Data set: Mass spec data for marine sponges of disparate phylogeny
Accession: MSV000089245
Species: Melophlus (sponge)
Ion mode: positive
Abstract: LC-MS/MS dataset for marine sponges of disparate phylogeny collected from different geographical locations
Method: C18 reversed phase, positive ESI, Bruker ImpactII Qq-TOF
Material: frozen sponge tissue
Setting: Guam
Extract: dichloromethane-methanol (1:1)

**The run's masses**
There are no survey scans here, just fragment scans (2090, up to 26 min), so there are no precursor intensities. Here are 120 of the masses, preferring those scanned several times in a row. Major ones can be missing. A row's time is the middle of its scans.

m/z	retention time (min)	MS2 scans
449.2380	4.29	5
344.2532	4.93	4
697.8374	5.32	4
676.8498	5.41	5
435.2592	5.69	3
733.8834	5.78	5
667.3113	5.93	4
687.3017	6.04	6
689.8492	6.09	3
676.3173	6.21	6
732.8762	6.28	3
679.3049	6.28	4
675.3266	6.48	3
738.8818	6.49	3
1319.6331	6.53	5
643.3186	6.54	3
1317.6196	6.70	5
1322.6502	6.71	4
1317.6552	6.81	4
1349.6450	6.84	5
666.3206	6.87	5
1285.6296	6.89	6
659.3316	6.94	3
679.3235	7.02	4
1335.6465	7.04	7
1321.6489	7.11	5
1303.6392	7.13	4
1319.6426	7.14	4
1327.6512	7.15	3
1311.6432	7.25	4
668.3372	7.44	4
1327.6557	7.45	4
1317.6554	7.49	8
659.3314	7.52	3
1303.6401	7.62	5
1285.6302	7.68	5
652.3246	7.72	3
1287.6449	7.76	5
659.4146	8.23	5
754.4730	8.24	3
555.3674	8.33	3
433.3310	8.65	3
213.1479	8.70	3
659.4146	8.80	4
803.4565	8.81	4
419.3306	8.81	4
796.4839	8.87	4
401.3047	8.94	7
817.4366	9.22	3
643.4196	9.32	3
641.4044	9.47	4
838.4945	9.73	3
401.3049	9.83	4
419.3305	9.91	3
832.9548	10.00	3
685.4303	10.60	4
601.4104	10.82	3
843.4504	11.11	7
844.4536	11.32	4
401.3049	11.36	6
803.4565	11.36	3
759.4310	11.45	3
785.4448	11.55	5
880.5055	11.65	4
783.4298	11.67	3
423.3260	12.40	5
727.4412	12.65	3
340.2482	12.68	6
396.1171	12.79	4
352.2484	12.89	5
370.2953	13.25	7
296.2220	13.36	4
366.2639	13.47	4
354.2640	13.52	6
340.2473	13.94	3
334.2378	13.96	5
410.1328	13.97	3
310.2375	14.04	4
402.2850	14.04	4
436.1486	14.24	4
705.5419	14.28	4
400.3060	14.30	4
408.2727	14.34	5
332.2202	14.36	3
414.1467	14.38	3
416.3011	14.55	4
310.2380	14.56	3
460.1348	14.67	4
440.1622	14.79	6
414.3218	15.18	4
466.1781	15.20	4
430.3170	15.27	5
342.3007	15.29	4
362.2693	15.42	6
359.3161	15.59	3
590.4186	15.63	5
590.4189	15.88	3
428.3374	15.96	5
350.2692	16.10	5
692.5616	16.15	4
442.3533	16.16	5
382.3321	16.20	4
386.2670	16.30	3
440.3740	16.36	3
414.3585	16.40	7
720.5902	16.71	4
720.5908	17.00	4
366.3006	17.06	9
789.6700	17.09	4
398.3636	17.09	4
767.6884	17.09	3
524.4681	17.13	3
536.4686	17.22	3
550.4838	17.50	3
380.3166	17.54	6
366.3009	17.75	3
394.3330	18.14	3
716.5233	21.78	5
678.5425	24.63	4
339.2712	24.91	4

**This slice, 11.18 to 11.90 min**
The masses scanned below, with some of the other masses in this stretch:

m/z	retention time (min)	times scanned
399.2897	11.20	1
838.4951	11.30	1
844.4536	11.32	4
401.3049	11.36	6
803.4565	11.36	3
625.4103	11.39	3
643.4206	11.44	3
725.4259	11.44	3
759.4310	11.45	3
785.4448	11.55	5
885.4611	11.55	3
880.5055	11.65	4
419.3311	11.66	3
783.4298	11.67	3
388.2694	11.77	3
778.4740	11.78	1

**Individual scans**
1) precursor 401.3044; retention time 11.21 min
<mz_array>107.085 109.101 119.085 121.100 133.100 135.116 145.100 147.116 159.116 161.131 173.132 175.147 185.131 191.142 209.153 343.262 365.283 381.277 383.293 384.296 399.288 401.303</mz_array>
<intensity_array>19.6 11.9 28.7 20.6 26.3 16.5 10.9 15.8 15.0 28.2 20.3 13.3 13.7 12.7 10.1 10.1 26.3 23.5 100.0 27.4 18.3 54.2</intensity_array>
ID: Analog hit: 9-acetyl-17-hydroxy-10,14-dimethyl-20-oxahexacyclo[11.9.0.0<2,10>.0<4,9>.0<14, 19>.0<19,21>]docosane | CC(=O)C12CCCCC1CC1C3CC4OC45CC(O)CCC5(C)C3CCC12C | [M+H]+ | delta +14.0157 | +CH2. (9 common, 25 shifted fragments) Formula C26H40O3, [M+H]+. The formula is firmer than the structure.
Assigned peaks: 107.085 C8H11+; 109.101 C8H13+; 119.085 C9H11+; 121.100 C9H13+; 133.100 C10H13+; 135.116 C10H15+; 145.100 C11H13+; 147.116 C11H15+; 159.116 C12H15+; 161.131 C12H17+; 173.132 C13H17+; 175.147 C13H19+; 185.131 C14H17+; 191.142 C13H19O+; 365.283 C26H37O+ (2 H2O lost); 383.293 C26H39O2+ (H2O lost); 401.303 C26H41O3+ precursor

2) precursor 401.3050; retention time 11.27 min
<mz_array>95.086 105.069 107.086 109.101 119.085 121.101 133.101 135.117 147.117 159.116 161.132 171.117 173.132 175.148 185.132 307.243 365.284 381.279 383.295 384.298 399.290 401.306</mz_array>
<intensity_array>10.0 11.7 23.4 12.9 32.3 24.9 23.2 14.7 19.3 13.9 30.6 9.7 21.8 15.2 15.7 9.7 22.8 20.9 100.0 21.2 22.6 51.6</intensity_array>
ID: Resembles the [M+H]+ spectrum of 3-hydroxy-5-cholestenoic acid (CC(CCCC(C)C1CCC2C3CC=C4CC(O)CCC4(C)C3CCC12C)C(=O)O, m/z 417.3363); the precursor differs by -CH4. 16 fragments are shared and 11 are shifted. So [M+H]+ of C26H40O3. Treat the relationship as a lead only.
Assigned peaks: 95.086 C7H11+; 105.069 C8H9+; 107.086 C8H11+; 109.101 C8H13+; 119.085 C9H11+; 121.101 C9H13+; 133.101 C10H13+; 135.117 C10H15+; 147.117 C11H15+; 159.116 C12H15+; 161.132 C12H17+; 171.117 C13H15+; 173.132 C13H17+; 175.148 C13H19+; 185.132 C14H17+; 365.284 C26H37O+ (2 H2O lost); 383.295 C26H39O2+ (H2O lost); 401.306 C26H41O3+ precursor

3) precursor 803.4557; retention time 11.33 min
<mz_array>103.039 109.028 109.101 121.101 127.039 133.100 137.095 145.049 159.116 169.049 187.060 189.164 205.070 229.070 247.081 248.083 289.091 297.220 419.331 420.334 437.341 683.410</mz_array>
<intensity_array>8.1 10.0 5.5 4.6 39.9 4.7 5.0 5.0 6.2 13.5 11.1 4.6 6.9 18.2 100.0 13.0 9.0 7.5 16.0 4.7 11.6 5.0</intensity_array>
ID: The ion is C44H67O13+. Estimated probability 0.95.
Assigned peaks: 103.039 C4H7O3+; 109.028 C6H5O2+; 109.101 C8H13+; 121.101 C9H13+; 127.039 C6H7O3+; 133.100 C10H13+; 137.095 C9H13O+; 145.049 C6H9O4+; 159.116 C12H15+; 169.049 C8H9O4+; 187.060 C8H11O5+; 189.164 C14H21+; 205.070 C8H13O6+; 229.070 C10H13O6+; 247.081 C10H15O7+; 289.091 C12H17O8+; 297.220 C21H29O+; 419.331 C30H43O+; 437.341 C30H45O2+; 683.410 C40H59O9+

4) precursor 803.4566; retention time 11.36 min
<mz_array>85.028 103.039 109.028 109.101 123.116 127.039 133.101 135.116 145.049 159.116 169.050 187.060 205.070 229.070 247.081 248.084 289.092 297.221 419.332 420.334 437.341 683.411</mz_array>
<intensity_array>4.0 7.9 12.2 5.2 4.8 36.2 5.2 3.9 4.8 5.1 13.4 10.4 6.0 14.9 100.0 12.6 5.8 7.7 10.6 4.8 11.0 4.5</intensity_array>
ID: The ion is C44H67O13+. Estimated probability 0.95.
Assigned peaks: 103.039 C4H7O3+; 109.028 C6H5O2+; 109.101 C8H13+; 123.116 C9H15+; 127.039 C6H7O3+; 133.101 C10H13+; 145.049 C6H9O4+; 159.116 C12H15+; 169.050 C8H9O4+; 187.060 C8H11O5+; 205.070 C8H13O6+; 229.070 C10H13O6+; 247.081 C10H15O7+; 289.092 C12H17O8+; 297.221 C21H29O+; 437.341 C30H45O2+; 683.411 C40H59O9+

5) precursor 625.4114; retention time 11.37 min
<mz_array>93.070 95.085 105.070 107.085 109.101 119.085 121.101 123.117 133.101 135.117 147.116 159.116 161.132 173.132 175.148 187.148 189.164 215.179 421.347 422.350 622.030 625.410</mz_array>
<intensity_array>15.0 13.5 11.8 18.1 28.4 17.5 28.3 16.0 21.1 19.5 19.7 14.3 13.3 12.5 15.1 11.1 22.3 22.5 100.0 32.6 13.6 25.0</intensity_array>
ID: Best ion formula, uncertain: C38H57O7+. Estimated probability 0.78.
Assigned peaks: 93.070 C7H9+; 95.085 C7H11+; 105.070 C8H9+; 107.085 C8H11+; 109.101 C8H13+; 119.085 C9H11+; 121.101 C9H13+; 123.117 C9H15+; 133.101 C10H13+; 135.117 C10H15+; 147.116 C11H15+; 159.116 C12H15+; 161.132 C12H17+; 173.132 C13H17+; 175.148 C13H19+; 187.148 C14H19+; 189.164 C14H21+; 215.179 C16H23+; 421.347 C30H45O+; 625.410 C38H57O7+ precursor

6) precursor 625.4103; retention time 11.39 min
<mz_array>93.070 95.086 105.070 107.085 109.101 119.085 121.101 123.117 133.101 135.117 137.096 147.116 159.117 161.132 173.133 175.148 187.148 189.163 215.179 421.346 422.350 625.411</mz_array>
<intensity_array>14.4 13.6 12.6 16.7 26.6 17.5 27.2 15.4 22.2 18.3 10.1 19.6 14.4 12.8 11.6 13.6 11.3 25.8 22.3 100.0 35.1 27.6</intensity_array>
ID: Best ion formula, uncertain: C38H57O7+. Estimated probability 0.78.
Assigned peaks: 93.070 C7H9+; 95.086 C7H11+; 105.070 C8H9+; 107.085 C8H11+; 109.101 C8H13+; 119.085 C9H11+; 121.101 C9H13+; 123.117 C9H15+; 133.101 C10H13+; 135.117 C10H15+; 137.096 C9H13O+; 147.116 C11H15+; 159.117 C12H15+; 161.132 C12H17+; 173.133 C13H17+; 175.148 C13H19+; 187.148 C14H19+; 189.163 C14H21+; 215.179 C16H23+; 421.346 C30H45O+; 625.411 C38H57O7+ precursor

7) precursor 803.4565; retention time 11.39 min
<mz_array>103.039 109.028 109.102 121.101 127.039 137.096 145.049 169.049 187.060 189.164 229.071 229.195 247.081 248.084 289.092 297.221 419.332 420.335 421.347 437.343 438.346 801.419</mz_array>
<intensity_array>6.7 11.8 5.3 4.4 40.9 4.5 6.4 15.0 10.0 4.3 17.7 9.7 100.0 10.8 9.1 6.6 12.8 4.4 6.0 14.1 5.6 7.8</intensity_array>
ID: The ion is C44H67O13+. Estimated probability 0.95.
Assigned peaks: 103.039 C4H7O3+; 109.028 C6H5O2+; 109.102 C8H13+; 121.101 C9H13+; 127.039 C6H7O3+; 137.096 C9H13O+; 145.049 C6H9O4+; 169.049 C8H9O4+; 187.060 C8H11O5+; 189.164 C14H21+; 229.071 C10H13O6+; 229.195 C17H25+; 247.081 C10H15O7+; 289.092 C12H17O8+; 297.221 C21H29O+; 421.347 C30H45O+

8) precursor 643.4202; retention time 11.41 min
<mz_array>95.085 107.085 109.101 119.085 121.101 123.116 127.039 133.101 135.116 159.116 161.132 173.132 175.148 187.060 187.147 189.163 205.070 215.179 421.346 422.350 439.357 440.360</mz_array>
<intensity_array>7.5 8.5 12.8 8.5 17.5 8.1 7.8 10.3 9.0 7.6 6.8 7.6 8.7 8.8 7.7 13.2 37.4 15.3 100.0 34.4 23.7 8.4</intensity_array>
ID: The ion is C38H59O8+. Estimated probability 0.99.
Assigned peaks: 95.085 C7H11+; 107.085 C8H11+; 109.101 C8H13+; 119.085 C9H11+; 121.101 C9H13+; 123.116 C9H15+; 127.039 C6H7O3+; 133.101 C10H13+; 135.116 C10H15+; 159.116 C12H15+; 161.132 C12H17+; 173.132 C13H17+; 175.148 C13H19+; 187.060 C8H11O5+; 187.147 C14H19+; 189.163 C14H21+; 205.070 C8H13O6+; 215.179 C16H23+; 421.346 C30H45O+; 439.357 C30H47O2+

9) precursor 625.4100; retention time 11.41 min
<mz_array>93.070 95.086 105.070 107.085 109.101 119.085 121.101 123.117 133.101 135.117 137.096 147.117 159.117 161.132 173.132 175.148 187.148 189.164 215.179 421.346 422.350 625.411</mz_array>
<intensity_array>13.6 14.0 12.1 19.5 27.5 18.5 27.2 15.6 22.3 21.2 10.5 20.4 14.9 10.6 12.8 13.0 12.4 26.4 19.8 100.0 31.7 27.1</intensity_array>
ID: Best ion formula, uncertain: C38H57O7+. Estimated probability 0.78.
Assigned peaks: 93.070 C7H9+; 95.086 C7H11+; 105.070 C8H9+; 107.085 C8H11+; 109.101 C8H13+; 119.085 C9H11+; 121.101 C9H13+; 123.117 C9H15+; 133.101 C10H13+; 135.117 C10H15+; 137.096 C9H13O+; 147.117 C11H15+; 159.117 C12H15+; 161.132 C12H17+; 173.132 C13H17+; 175.148 C13H19+; 187.148 C14H19+; 189.164 C14H21+; 215.179 C16H23+; 421.346 C30H45O+; 625.411 C38H57O7+ precursor

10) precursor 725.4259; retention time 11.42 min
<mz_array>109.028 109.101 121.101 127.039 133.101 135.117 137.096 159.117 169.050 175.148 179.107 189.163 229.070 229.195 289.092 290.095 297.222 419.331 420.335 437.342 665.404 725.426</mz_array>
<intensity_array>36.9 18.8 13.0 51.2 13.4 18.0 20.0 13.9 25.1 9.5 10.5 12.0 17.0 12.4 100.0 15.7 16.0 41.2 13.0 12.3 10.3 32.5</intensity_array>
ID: The ion is C42H61O10+. Estimated probability 0.94.
Assigned peaks: 109.028 C6H5O2+; 109.101 C8H13+; 121.101 C9H13+; 127.039 C6H7O3+; 133.101 C10H13+; 135.117 C10H15+; 137.096 C9H13O+; 159.117 C12H15+; 169.050 C8H9O4+; 175.148 C13H19+; 179.107 C11H15O2+; 189.163 C14H21+; 229.070 C10H13O6+; 229.195 C17H25+; 289.092 C12H17O8+; 297.222 C21H29O+; 419.331 C30H43O+; 665.404 C40H57O8+ (C2H4O2 lost); 725.426 C42H61O10+ precursor

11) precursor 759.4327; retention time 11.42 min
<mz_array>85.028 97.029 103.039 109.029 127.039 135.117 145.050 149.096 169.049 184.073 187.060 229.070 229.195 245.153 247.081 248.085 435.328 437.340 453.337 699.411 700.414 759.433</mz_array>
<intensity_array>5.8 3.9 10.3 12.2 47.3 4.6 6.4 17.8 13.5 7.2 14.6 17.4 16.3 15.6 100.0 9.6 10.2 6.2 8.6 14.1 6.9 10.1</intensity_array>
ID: Best ion formula, uncertain: C42H63O12+. This scan alone may not settle the call. Estimated probability 0.78.
Assigned peaks: 85.028 C4H5O2+; 103.039 C4H7O3+; 109.029 C6H5O2+; 127.039 C6H7O3+; 135.117 C10H15+; 145.050 C6H9O4+; 149.096 C10H13O+; 169.049 C8H9O4+; 187.060 C8H11O5+; 229.070 C10H13O6+; 229.195 C17H25+; 245.153 C16H21O2+; 247.081 C10H15O7+; 435.328 C30H43O2+; 437.340 C30H45O2+; 453.337 C30H45O3+; 699.411 C40H59O10+ (C2H4O2 lost); 759.433 C42H63O12+ precursor

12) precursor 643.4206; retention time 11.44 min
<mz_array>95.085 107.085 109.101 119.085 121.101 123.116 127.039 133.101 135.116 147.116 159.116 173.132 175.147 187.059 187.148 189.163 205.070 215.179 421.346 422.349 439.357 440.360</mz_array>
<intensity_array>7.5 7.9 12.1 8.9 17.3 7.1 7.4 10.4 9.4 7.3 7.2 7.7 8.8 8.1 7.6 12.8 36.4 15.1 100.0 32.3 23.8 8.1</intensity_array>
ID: The ion is C38H59O8+. Estimated probability 0.99.
Assigned peaks: 95.085 C7H11+; 107.085 C8H11+; 109.101 C8H13+; 119.085 C9H11+; 121.101 C9H13+; 123.116 C9H15+; 127.039 C6H7O3+; 133.101 C10H13+; 135.116 C10H15+; 147.116 C11H15+; 159.116 C12H15+; 173.132 C13H17+; 175.147 C13H19+; 187.059 C8H11O5+; 187.148 C14H19+; 189.163 C14H21+; 205.070 C8H13O6+; 215.179 C16H23+; 421.346 C30H45O+; 439.357 C30H47O2+

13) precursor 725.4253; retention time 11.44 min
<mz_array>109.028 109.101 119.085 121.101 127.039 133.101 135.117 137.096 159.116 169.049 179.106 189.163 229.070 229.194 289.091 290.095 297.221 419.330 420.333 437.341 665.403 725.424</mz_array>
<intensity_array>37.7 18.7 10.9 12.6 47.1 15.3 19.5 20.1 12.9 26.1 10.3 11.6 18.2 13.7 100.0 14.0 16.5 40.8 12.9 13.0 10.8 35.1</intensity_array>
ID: The ion is C42H61O10+. Estimated probability 0.94.
Assigned peaks: 109.028 C6H5O2+; 109.101 C8H13+; 119.085 C9H11+; 121.101 C9H13+; 127.039 C6H7O3+; 133.101 C10H13+; 135.117 C10H15+; 137.096 C9H13O+; 159.116 C12H15+; 169.049 C8H9O4+; 179.106 C11H15O2+; 189.163 C14H21+; 229.070 C10H13O6+; 229.194 C17H25+; 289.091 C12H17O8+; 297.221 C21H29O+; 419.330 C30H43O+; 437.341 C30H45O2+; 665.403 C40H57O8+ (C2H4O2 lost); 725.424 C42H61O10+ precursor

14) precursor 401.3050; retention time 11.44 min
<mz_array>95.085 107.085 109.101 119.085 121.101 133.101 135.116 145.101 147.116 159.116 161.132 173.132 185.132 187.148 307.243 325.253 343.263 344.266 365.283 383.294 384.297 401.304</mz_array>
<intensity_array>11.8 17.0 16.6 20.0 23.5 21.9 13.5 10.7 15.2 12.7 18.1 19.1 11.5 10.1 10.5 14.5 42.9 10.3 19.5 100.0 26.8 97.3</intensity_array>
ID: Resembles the [M+H]+ spectrum of 9-acetyl-17-hydroxy-10,14-dimethyl-20-oxahexacyclo[11.9.0.0<2,10>.0<4,9>.0<14, 19>.0<19,21>]docosane (CC(=O)C12CCCCC1CC1C3CC4OC45CC(O)CCC5(C)C3CCC12C, m/z 387.2894); the precursor differs by +CH2. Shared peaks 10, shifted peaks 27. Ion C26H41O3+, neutral C26H40O3. Likely change: one more CH2 (methylated form or homolog). Treat the relationship as a lead only.
Assigned peaks: 95.085 C7H11+; 107.085 C8H11+; 109.101 C8H13+; 119.085 C9H11+; 121.101 C9H13+; 133.101 C10H13+; 135.116 C10H15+; 145.101 C11H13+; 147.116 C11H15+; 159.116 C12H15+; 161.132 C12H17+; 173.132 C13H17+; 185.132 C14H17+; 187.148 C14H19+; 307.243 C23H31+; 325.253 C23H33O+ (C3H8O2 lost); 365.283 C26H37O+ (2 H2O lost); 383.294 C26H39O2+ (H2O lost); 401.304 C26H41O3+ precursor

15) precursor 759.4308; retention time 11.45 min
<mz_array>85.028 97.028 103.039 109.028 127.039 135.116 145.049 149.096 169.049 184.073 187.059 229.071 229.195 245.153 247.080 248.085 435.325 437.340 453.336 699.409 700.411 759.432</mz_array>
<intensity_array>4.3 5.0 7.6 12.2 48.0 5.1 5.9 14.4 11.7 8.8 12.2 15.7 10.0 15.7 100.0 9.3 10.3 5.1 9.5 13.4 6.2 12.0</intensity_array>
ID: Best ion formula, uncertain: C42H63O12+. Estimated probability 0.80.
Assigned peaks: 85.028 C4H5O2+; 97.028 C5H5O2+; 103.039 C4H7O3+; 109.028 C6H5O2+; 127.039 C6H7O3+; 135.116 C10H15+; 145.049 C6H9O4+; 149.096 C10H13O+; 169.049 C8H9O4+; 187.059 C8H11O5+; 229.071 C10H13O6+; 229.195 C17H25+; 245.153 C16H21O2+; 247.080 C10H15O7+; 435.325 C30H43O2+; 437.340 C30H45O2+; 453.336 C30H45O3+; 699.409 C40H59O10+ (C2H4O2 lost); 759.432 C42H63O12+ precursor

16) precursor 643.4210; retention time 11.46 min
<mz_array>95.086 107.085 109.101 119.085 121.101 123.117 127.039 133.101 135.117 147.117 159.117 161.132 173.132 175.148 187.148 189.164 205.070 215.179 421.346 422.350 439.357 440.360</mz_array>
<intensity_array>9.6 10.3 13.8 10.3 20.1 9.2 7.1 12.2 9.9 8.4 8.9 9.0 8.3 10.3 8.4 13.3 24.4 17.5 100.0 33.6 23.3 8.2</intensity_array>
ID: The ion is C38H59O8+. Estimated probability 0.99.
Assigned peaks: 95.086 C7H11+; 107.085 C8H11+; 109.101 C8H13+; 119.085 C9H11+; 121.101 C9H13+; 123.117 C9H15+; 127.039 C6H7O3+; 133.101 C10H13+; 135.117 C10H15+; 147.117 C11H15+; 159.117 C12H15+; 161.132 C12H17+; 173.132 C13H17+; 175.148 C13H19+; 187.148 C14H19+; 189.164 C14H21+; 205.070 C8H13O6+; 215.179 C16H23+; 421.346 C30H45O+; 439.357 C30H47O2+

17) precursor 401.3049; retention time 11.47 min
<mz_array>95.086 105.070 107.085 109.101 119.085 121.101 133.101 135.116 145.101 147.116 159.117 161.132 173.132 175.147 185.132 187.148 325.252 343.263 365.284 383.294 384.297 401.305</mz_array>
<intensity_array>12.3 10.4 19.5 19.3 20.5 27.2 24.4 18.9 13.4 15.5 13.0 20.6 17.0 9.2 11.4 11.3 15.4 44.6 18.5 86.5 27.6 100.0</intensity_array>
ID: C26H41O3+; most likely C26H40O3 as [M+H]+. No structure assigned. Estimated probability 0.78.
Chance of each structure for C26H40O3 [M+H]+: 17% Inecalcitol, CC(CC#CC(C)(C)O)C1CCC2C(=CC=C3CC(O)CC(O)C3)CCCC21C; 7% CC1(C)C(O)CCC23CC24CCC2(C)C5CCC(C=O)OC5CC2(C)C4CCC13; 3% CC(=O)C12CCCCC1CC1C3CC(C)C4(O)CC(=O)CCC4(C)C3CCC12C; 73% not listed
Assigned peaks: 95.086 C7H11+; 105.070 C8H9+; 107.085 C8H11+; 109.101 C8H13+; 119.085 C9H11+; 121.101 C9H13+; 133.101 C10H13+; 135.116 C10H15+; 145.101 C11H13+; 147.116 C11H15+; 159.117 C12H15+; 161.132 C12H17+; 173.132 C13H17+; 175.147 C13H19+; 185.132 C14H17+; 187.148 C14H19+; 325.252 C23H33O+ (C3H8O2 lost); 343.263 C23H35O2+ (C3H6O lost); 365.284 C26H37O+ (2 H2O lost); 383.294 C26H39O2+ (H2O lost); 401.305 C26H41O3+ precursor

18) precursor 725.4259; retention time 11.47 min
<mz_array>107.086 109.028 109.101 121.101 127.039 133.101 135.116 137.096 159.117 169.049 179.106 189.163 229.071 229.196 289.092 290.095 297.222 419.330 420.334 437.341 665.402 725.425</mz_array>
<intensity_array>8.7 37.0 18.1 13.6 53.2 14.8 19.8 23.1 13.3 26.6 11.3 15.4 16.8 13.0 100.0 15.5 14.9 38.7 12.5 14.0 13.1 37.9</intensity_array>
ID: The ion is C42H61O10+. Estimated probability 0.94.
Assigned peaks: 107.086 C8H11+; 109.028 C6H5O2+; 109.101 C8H13+; 121.101 C9H13+; 127.039 C6H7O3+; 133.101 C10H13+; 135.116 C10H15+; 137.096 C9H13O+; 159.117 C12H15+; 169.049 C8H9O4+; 179.106 C11H15O2+; 189.163 C14H21+; 229.071 C10H13O6+; 229.196 C17H25+; 289.092 C12H17O8+; 297.222 C21H29O+; 419.330 C30H43O+; 437.341 C30H45O2+; 665.402 C40H57O8+ (C2H4O2 lost); 725.425 C42H61O10+ precursor

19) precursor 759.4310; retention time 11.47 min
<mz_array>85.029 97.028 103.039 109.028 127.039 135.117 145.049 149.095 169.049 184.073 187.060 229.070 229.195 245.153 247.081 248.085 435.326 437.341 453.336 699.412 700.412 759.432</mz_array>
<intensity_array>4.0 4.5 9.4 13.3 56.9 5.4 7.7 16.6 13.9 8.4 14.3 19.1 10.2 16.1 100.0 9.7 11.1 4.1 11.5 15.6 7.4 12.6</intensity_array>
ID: Best ion formula, uncertain: C42H63O12+. Estimated probability 0.80.
Assigned peaks: 85.029 C4H5O2+; 97.028 C5H5O2+; 103.039 C4H7O3+; 109.028 C6H5O2+; 127.039 C6H7O3+; 135.117 C10H15+; 145.049 C6H9O4+; 149.095 C10H13O+; 169.049 C8H9O4+; 187.060 C8H11O5+; 229.070 C10H13O6+; 229.195 C17H25+; 245.153 C16H21O2+; 247.081 C10H15O7+; 435.326 C30H43O2+; 437.341 C30H45O2+; 453.336 C30H45O3+; 699.412 C40H59O10+ (C2H4O2 lost); 759.432 C42H63O12+ precursor

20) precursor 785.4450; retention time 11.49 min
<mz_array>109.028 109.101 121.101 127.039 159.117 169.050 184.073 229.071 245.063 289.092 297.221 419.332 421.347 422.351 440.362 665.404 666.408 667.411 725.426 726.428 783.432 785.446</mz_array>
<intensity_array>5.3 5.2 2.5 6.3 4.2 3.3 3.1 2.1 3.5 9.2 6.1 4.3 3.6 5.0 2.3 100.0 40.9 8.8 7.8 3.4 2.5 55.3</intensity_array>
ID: C42H66NaO12+; most likely C42H66O12 as [M+Na]+. No structure assigned. Estimated probability 0.99.
Assigned peaks: 109.028 C6H5O2+; 109.101 C8H13+; 127.039 C6H7O3+; 159.117 C12H15+; 289.092 C12H17O8+; 297.221 C21H29O+; 785.446 C42H66NaO12+ precursor

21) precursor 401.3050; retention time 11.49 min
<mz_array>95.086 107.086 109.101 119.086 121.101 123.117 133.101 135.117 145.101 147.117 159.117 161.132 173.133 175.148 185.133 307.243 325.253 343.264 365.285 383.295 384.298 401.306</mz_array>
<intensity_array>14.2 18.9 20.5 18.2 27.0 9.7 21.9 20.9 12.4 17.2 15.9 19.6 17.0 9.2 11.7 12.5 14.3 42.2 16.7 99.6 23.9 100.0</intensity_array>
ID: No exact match. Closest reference: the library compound, CC(CCC(=O)O)C1CCC2C3C(O)CC4CC(=O)CCC4(C)C3CCC12C ([M+H-H2O]+ 373.2737), shifted by +28.0313 (+C2H4). (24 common, 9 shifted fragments) Ion formula C26H41O3+. The scaffold is a hypothesis.
Assigned peaks: 95.086 C7H11+; 107.086 C8H11+; 109.101 C8H13+; 119.086 C9H11+; 121.101 C9H13+; 123.117 C9H15+; 133.101 C10H13+; 135.117 C10H15+; 145.101 C11H13+; 147.117 C11H15+; 159.117 C12H15+; 161.132 C12H17+; 173.133 C13H17+; 175.148 C13H19+; 185.133 C14H17+; 343.264 C23H35O2+ (C3H6O lost); 365.285 C26H37O+ (2 H2O lost); 383.295 C26H39O2+ (H2O lost); 401.306 C26H41O3+ precursor

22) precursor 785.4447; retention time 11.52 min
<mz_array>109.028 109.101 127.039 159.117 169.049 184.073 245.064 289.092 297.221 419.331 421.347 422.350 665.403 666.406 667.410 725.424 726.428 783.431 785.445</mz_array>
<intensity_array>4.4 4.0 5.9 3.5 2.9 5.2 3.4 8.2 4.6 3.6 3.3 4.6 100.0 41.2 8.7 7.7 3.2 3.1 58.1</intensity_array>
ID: C42H66NaO12+; most likely C42H66O12 as [M+Na]+. No structure assigned. Estimated probability 0.99.
Assigned peaks: 109.028 C6H5O2+; 127.039 C6H7O3+; 297.221 C21H29O+; 785.445 C42H66NaO12+ precursor

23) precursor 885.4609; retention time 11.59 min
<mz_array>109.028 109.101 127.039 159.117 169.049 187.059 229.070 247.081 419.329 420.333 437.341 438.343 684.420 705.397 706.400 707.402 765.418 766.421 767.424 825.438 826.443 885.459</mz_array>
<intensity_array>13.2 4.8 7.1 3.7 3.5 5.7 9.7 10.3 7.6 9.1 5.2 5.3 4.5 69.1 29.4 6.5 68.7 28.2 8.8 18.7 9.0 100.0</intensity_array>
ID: C46H70NaO15+; most likely C46H70O15 as [M+Na]+. No structure assigned. Estimated probability 0.97.
Assigned peaks: 109.028 C6H5O2+; 109.101 C8H13+; 127.039 C6H7O3+; 159.117 C12H15+; 169.049 C8H9O4+; 187.059 C8H11O5+; 247.081 C10H15O7+; 705.397 C40H58NaO9+; 825.438 C44H66NaO13+ (C2H4O2 lost); 885.459 C46H70NaO15+ precursor

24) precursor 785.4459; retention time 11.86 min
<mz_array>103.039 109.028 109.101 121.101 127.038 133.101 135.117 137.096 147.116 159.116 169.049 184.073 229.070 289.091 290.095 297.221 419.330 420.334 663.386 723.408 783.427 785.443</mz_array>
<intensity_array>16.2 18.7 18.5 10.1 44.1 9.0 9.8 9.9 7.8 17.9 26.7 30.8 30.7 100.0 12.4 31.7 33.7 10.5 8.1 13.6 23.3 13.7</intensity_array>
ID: Low-mass fragments fit 109.101 C8H13+, 103.039 C4H7O3+.

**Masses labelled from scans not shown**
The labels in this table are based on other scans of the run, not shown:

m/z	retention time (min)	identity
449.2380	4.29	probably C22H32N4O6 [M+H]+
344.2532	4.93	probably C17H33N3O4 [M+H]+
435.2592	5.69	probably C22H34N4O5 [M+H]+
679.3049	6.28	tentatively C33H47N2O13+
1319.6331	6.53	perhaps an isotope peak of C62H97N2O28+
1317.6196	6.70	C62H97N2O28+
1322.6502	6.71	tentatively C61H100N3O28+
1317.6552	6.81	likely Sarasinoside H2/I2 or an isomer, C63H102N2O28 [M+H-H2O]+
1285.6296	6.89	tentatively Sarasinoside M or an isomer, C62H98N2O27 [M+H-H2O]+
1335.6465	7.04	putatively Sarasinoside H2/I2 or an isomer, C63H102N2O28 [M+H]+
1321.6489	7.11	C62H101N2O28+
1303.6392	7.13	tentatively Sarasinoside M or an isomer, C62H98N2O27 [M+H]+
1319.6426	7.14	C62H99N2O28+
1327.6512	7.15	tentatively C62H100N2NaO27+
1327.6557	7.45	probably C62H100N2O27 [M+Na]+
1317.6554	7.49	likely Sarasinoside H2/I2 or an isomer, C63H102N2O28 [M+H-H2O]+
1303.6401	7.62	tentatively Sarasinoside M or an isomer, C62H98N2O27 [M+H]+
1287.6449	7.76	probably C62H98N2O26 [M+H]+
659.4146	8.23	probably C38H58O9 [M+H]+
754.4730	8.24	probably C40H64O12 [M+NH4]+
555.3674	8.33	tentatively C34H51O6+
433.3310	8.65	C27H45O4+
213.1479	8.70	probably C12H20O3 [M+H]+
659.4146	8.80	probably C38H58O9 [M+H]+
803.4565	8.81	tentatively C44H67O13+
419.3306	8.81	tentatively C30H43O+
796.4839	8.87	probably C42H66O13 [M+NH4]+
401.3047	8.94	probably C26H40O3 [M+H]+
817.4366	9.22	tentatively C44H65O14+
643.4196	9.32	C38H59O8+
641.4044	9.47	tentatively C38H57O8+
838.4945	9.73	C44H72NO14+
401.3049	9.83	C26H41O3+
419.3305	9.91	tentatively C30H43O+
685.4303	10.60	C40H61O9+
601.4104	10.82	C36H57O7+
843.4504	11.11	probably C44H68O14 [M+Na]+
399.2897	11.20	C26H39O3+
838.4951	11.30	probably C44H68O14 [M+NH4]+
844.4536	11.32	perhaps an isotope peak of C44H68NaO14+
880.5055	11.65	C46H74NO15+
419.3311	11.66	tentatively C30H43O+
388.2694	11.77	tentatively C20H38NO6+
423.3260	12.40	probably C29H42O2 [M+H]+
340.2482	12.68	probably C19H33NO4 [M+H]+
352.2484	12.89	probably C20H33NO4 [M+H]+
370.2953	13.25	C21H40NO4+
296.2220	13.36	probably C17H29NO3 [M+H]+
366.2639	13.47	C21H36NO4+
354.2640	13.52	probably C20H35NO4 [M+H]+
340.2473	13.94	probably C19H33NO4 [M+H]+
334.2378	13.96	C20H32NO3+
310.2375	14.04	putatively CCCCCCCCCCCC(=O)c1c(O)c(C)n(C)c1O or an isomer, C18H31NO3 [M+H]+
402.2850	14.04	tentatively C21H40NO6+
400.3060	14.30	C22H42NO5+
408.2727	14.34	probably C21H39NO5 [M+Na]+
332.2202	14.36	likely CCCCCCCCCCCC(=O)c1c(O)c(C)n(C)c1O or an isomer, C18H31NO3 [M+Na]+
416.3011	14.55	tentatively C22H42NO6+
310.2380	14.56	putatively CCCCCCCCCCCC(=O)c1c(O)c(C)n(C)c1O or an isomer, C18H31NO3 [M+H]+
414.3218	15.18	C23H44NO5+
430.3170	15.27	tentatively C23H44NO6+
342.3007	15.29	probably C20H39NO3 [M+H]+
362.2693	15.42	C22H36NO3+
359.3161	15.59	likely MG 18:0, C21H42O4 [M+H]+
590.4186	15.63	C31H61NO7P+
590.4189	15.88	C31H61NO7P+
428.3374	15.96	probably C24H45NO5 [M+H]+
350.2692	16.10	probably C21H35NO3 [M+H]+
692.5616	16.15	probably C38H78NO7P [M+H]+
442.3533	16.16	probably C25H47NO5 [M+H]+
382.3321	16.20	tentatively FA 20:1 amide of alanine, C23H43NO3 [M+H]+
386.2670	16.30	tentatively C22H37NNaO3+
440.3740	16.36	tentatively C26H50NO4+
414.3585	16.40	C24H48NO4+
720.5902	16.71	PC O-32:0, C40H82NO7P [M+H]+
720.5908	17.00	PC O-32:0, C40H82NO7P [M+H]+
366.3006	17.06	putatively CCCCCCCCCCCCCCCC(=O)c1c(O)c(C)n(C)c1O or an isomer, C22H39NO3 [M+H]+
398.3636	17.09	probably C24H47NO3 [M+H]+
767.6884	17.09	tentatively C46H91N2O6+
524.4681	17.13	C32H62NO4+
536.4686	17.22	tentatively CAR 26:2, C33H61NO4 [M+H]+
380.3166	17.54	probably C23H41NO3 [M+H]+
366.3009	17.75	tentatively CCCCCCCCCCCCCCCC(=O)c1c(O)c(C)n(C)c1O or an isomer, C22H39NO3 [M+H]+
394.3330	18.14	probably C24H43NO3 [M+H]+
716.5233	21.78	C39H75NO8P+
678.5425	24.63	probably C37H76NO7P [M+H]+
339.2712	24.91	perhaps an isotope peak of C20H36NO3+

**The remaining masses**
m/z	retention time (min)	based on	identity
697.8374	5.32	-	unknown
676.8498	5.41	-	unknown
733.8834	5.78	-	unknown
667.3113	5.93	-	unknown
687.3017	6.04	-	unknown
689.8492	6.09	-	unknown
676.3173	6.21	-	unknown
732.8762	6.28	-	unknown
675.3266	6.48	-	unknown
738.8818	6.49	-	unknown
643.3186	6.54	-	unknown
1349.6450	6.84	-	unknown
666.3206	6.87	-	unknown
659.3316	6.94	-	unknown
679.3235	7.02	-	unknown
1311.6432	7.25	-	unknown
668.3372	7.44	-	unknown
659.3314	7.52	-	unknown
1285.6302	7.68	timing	probably [M+H-H2O]+ of the molecule that gives 1303.6401 (tentatively Sarasinoside M or an isomer)
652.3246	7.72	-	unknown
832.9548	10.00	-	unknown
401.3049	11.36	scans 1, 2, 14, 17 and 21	probably C26H40O3 [M+H]+
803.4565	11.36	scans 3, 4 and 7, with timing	probably [M+H-H2O]+ of the molecule that gives 838.4951 (C44H68O14)
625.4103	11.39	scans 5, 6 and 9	tentatively C38H57O7+
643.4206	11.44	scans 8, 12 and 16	C38H59O8+
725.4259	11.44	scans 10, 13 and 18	C42H61O10+
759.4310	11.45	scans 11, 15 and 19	tentatively C42H63O12+
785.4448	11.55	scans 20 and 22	probably C42H66O12 [M+Na]+
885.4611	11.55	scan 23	probably C46H70O15 [M+Na]+
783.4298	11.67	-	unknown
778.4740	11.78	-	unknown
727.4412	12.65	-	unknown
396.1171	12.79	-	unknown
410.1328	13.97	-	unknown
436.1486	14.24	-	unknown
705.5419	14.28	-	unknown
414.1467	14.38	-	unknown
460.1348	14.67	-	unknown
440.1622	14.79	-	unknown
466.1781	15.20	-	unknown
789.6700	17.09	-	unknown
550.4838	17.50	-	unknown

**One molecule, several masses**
- At 7.62 min, 2 masses probably come from one molecule, tentatively Sarasinoside M or an isomer (C62H98N2O27): 1303.6401 [M+H]+ and 1285.6302 [M+H-H2O]+.
- At 11.30 min, 2 masses probably come from one molecule, C44H68O14: 838.4951 [M+NH4]+ and 803.4565 [M+H-H2O]+.